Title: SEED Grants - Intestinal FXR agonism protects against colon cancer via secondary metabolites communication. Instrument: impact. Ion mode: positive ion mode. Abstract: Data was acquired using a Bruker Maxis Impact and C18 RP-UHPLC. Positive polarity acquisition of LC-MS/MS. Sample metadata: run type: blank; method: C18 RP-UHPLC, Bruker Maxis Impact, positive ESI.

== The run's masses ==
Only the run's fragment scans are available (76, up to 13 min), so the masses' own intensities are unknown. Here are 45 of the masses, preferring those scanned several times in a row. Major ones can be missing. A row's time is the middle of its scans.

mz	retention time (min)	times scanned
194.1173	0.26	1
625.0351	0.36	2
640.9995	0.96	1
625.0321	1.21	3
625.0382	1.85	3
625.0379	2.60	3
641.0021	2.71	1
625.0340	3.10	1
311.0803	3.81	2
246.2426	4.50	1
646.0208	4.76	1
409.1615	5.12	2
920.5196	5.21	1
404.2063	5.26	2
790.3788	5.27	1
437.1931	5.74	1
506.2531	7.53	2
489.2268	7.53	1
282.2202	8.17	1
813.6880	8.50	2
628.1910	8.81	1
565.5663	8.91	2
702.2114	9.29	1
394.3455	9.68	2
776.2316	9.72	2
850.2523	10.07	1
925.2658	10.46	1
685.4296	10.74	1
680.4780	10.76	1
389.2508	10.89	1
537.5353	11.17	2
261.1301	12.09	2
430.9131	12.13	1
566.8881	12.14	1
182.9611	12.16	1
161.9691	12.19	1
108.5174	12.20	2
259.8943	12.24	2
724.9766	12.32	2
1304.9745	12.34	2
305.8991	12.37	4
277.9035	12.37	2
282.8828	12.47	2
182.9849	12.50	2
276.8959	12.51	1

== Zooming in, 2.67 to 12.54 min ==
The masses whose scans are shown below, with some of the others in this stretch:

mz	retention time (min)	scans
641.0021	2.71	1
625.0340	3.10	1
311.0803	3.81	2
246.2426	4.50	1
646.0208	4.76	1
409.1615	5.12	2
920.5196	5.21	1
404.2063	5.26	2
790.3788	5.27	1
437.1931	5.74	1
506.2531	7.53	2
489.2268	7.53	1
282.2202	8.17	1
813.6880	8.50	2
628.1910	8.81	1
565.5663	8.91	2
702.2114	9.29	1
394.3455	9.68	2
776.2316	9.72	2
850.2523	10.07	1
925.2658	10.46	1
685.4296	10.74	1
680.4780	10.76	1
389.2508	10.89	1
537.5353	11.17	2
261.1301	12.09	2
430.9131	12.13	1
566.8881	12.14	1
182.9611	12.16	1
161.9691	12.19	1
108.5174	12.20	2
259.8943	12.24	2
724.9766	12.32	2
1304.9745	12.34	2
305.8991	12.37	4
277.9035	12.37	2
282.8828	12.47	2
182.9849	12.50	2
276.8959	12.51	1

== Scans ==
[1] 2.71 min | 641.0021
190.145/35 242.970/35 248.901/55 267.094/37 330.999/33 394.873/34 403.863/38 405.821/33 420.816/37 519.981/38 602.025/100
Likely inorganic or metal-containing ion.

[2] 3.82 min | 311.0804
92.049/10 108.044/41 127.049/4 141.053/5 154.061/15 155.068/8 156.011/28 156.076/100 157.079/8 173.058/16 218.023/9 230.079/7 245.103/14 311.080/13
Likely Sulfadimethoxine, COc1cc(NS(=O)(=O)c2ccc(N)cc2)nc(OC)n1 (C12H14N4O4S, [M+H]+). Class: Benzene and substituted derivatives.
Peaks:
  311.080 C12H15N4O4S+ (precursor)
  245.103 C12H13N4O2+ loss of H2O2S
  218.023 C6H8N3O4S+ (*S(=O)(=O)Nc1cc(OC)nc(OC)n1)
  173.058 C9H7N3O+•
  156.076 C6H10N3O2+ (*Nc1cc(OC)nc(OC)n1)
  156.011 C6H6NO2S+ (*S(=O)(=O)c1ccc(N)cc1)
  154.061 C6H8N3O2+ (*Nc1cc(OC)nc(OC)n1)
  127.049 C5H7N2O2+
  108.044 C6H6NO+
  92.049 C6H6N+ (*c1ccc(N)cc1)
Possible structures for C12H14N4O4S [M+H]+ (probability):
  0.79 Sulfadimethoxine, COc1cc(NS(=O)(=O)c2ccc(N)cc2)nc(OC)n1
  0.09 sulphamoprine, COc1cc(OC)nc(NS(=O)(=O)c2ccc(N)cc2)n1
  0.05 Sulfadoxine, COc1ncnc(NS(=O)(=O)c2ccc(N)cc2)c1OC
  0.07 none of these

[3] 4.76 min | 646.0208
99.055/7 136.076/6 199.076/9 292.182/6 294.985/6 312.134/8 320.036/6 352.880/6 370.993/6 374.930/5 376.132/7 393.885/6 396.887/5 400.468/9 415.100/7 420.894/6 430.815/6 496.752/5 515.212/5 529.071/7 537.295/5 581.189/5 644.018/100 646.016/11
No confident match or formula.

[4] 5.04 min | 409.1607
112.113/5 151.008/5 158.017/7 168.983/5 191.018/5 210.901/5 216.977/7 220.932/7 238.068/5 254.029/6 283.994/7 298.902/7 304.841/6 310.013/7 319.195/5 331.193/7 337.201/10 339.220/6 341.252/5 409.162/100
Tentative composition C22H26NaO6+. A better scan would help confirm this.

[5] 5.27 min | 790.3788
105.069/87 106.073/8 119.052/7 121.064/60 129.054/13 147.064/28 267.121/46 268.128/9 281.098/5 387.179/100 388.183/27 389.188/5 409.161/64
Tentative composition C44H56NO12+. Another ion of the same compound would help confirm this.
Peaks:
  387.179 C22H27O6+
  147.064 C6H11O4+
  129.054 C6H9O3+
  121.064 C8H9O+
  105.069 C8H9+

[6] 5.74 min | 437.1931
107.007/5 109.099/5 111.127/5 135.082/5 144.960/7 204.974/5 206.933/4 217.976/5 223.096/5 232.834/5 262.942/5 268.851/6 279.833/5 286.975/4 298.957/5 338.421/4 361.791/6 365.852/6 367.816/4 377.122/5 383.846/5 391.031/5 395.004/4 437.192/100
Tentative composition C24H30NaO6+. A better scan would help confirm this.

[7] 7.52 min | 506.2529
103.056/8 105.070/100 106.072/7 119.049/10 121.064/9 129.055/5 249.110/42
[M+NH4]+ of C30H32O6; a weak lead is Cc1ccc(C2OCC(C3OC(c4ccc(C)cc4)OC4COC(c5ccc(C)cc5)OC43)O2)cc1 or something close to it.
Peaks:
  249.110 C14H17O4+
  129.055 C6H9O3+
  121.064 C8H9O+
  119.049 C8H7O+
  105.070 C8H9+
Possible structures for C30H32O6 [M+NH4]+ (probability):
  0.19 Cc1ccc(C2OCC(C3OC(c4ccc(C)cc4)OC4COC(c5ccc(C)cc5)OC43)O2)cc1
  0.81 none of these

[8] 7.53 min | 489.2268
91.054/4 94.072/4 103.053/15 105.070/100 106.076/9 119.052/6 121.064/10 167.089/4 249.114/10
Elutes with scan 7, and together they fit one molecule, C30H32O6, as [M+NH4]+ there and [M+H]+ here. So this ion is probably C30H33O6+.
Peaks:
  121.064 C8H9O+
  105.070 C8H9+
  103.053 C8H7+
  91.054 C7H7+

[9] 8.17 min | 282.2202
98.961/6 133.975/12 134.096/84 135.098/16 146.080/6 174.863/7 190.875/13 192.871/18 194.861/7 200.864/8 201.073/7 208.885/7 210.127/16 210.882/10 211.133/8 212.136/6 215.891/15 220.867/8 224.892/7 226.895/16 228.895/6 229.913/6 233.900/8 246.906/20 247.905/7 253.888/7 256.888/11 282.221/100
Ion formula C20H28N+; adduct and structure open. A better scan would help confirm this.

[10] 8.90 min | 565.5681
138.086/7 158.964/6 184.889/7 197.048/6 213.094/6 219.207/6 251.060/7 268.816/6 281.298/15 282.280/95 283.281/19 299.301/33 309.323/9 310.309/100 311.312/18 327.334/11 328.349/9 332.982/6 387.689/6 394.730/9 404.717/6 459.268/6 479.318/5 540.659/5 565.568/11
Ion formula C36H73N2O2+; adduct and structure open. A better scan would help confirm this.

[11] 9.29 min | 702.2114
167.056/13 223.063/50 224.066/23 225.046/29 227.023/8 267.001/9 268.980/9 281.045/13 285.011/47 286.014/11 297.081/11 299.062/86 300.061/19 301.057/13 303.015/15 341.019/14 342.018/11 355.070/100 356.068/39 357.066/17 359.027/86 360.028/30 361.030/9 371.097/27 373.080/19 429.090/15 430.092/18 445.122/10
Likely siloxane background ion.

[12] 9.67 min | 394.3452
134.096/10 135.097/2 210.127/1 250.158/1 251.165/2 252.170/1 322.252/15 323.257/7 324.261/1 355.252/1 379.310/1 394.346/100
[M+H]+ of C28H43N; best candidate, uncertain: DODPA, CC(C)(C)CC(C)(C)c1ccc(Nc2ccc(C(C)(C)CC(C)(C)C)cc2)cc1.
Peaks:
  394.346 C28H44N+ (precursor)
  322.252 C23H32N+ loss of C5H12
  210.127 C15H16N+
  134.096 C9H12N+
Possible structures for C28H43N [M+H]+ (probability):
  0.68 DODPA, CC(C)(C)CC(C)(C)c1ccc(Nc2ccc(C(C)(C)CC(C)(C)C)cc2)cc1
  0.12 CCCCCC(C)(C)c1ccc(Nc2ccc(C(C)(C)CCCCC)cc2)cc1
  0.04 CCC(C)(C)C(C)(C)c1ccc(Nc2ccc(C(C)(C)C(C)(C)CC)cc2)cc1
  0.16 none of these

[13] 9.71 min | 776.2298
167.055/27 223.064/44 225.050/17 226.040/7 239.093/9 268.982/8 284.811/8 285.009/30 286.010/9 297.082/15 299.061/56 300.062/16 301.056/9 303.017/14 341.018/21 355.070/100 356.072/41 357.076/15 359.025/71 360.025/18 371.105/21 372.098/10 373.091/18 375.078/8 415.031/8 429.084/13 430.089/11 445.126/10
Likely siloxane background ion.

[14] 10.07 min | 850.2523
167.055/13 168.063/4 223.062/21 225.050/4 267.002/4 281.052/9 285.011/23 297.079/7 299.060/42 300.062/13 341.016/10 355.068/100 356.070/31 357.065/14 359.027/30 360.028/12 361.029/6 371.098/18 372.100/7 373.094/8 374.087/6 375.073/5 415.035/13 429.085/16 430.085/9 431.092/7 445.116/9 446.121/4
Likely siloxane background ion.

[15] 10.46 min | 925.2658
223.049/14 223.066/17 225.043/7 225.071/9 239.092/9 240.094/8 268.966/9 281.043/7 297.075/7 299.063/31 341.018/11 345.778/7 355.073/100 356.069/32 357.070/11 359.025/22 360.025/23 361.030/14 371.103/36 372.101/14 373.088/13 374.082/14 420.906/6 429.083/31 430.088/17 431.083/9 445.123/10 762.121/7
Likely siloxane background ion.

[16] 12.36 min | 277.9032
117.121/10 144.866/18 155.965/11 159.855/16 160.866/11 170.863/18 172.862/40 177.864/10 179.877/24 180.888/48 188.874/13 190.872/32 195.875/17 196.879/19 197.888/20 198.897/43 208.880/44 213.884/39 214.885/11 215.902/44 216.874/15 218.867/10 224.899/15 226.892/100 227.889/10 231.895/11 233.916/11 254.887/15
Likely inorganic or metal-containing ion. A better scan would help confirm this.

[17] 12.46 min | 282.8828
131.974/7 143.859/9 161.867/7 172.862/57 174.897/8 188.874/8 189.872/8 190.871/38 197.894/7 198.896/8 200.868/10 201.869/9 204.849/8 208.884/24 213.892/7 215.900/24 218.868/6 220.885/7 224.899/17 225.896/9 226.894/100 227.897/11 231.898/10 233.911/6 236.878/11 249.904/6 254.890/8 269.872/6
Likely inorganic or metal-containing ion.

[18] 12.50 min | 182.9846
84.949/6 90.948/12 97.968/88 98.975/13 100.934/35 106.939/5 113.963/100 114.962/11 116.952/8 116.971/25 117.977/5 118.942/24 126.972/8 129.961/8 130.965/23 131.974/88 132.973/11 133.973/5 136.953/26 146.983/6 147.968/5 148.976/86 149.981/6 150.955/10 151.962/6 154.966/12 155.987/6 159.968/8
Likely inorganic or metal-containing ion.

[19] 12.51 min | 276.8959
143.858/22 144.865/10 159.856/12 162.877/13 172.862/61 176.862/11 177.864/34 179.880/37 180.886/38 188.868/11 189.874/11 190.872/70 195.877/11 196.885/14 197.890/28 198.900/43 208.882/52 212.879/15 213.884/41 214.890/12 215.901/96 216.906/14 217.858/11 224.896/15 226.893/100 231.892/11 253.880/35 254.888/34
Likely inorganic or metal-containing ion.

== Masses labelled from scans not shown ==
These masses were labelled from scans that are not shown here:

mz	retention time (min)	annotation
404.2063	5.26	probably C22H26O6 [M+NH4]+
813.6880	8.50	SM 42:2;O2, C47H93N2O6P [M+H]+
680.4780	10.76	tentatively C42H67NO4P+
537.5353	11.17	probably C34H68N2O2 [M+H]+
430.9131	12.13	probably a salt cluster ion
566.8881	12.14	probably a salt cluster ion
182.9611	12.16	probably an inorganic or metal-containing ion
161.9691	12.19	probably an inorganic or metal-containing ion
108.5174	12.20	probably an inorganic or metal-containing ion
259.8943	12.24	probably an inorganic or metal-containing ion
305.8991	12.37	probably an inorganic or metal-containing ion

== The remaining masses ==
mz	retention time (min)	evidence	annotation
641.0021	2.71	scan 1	probably an inorganic or metal-containing ion
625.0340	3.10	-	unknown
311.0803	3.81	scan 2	likely Sulfadimethoxine, C12H14N4O4S [M+H]+, often an added standard
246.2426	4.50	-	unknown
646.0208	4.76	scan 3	unknown
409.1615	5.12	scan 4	tentatively C22H26NaO6+
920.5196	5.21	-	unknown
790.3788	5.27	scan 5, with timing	probably [2M+NH4]+ of the molecule that gives 404.2063 (C22H26O6)
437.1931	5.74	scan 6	tentatively C24H30NaO6+
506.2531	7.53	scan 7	tentatively Cc1ccc(C2OCC(C3OC(c4ccc(C)cc4)OC4COC(c5ccc(C)cc5)OC43)O2)cc1 or an isomer, C30H32O6 [M+NH4]+, usually a lab contaminant
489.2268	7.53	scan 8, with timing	probably [M+H]+ of the molecule that gives 506.2531 (C30H32O6), usually a lab contaminant
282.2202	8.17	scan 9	probably C20H28N+
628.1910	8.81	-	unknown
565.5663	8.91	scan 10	probably C36H73N2O2+
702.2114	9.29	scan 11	probably a siloxane background ion
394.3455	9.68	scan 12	tentatively DODPA, C28H43N [M+H]+, usually a lab contaminant
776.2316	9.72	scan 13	probably a siloxane background ion
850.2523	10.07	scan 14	probably a siloxane background ion
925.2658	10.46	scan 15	probably a siloxane background ion
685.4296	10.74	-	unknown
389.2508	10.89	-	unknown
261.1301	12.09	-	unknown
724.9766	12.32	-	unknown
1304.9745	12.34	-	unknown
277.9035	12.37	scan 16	probably an inorganic or metal-containing ion
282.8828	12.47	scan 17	probably an inorganic or metal-containing ion
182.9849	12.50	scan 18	probably an inorganic or metal-containing ion
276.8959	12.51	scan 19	probably an inorganic or metal-containing ion

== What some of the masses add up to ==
- At 5.26 min, 2 masses probably come from one molecule, C22H26O6: 404.2063 [M+NH4]+ and 790.3788 [2M+NH4]+.
- At 7.53 min, 2 masses probably come from one molecule, tentatively Cc1ccc(C2OCC(C3OC(c4ccc(C)cc4)OC4COC(c5ccc(C)cc5)OC43)O2)cc1 or an isomer (C30H32O6), usually a lab contaminant: 506.2531 [M+NH4]+ and 489.2268 [M+H]+.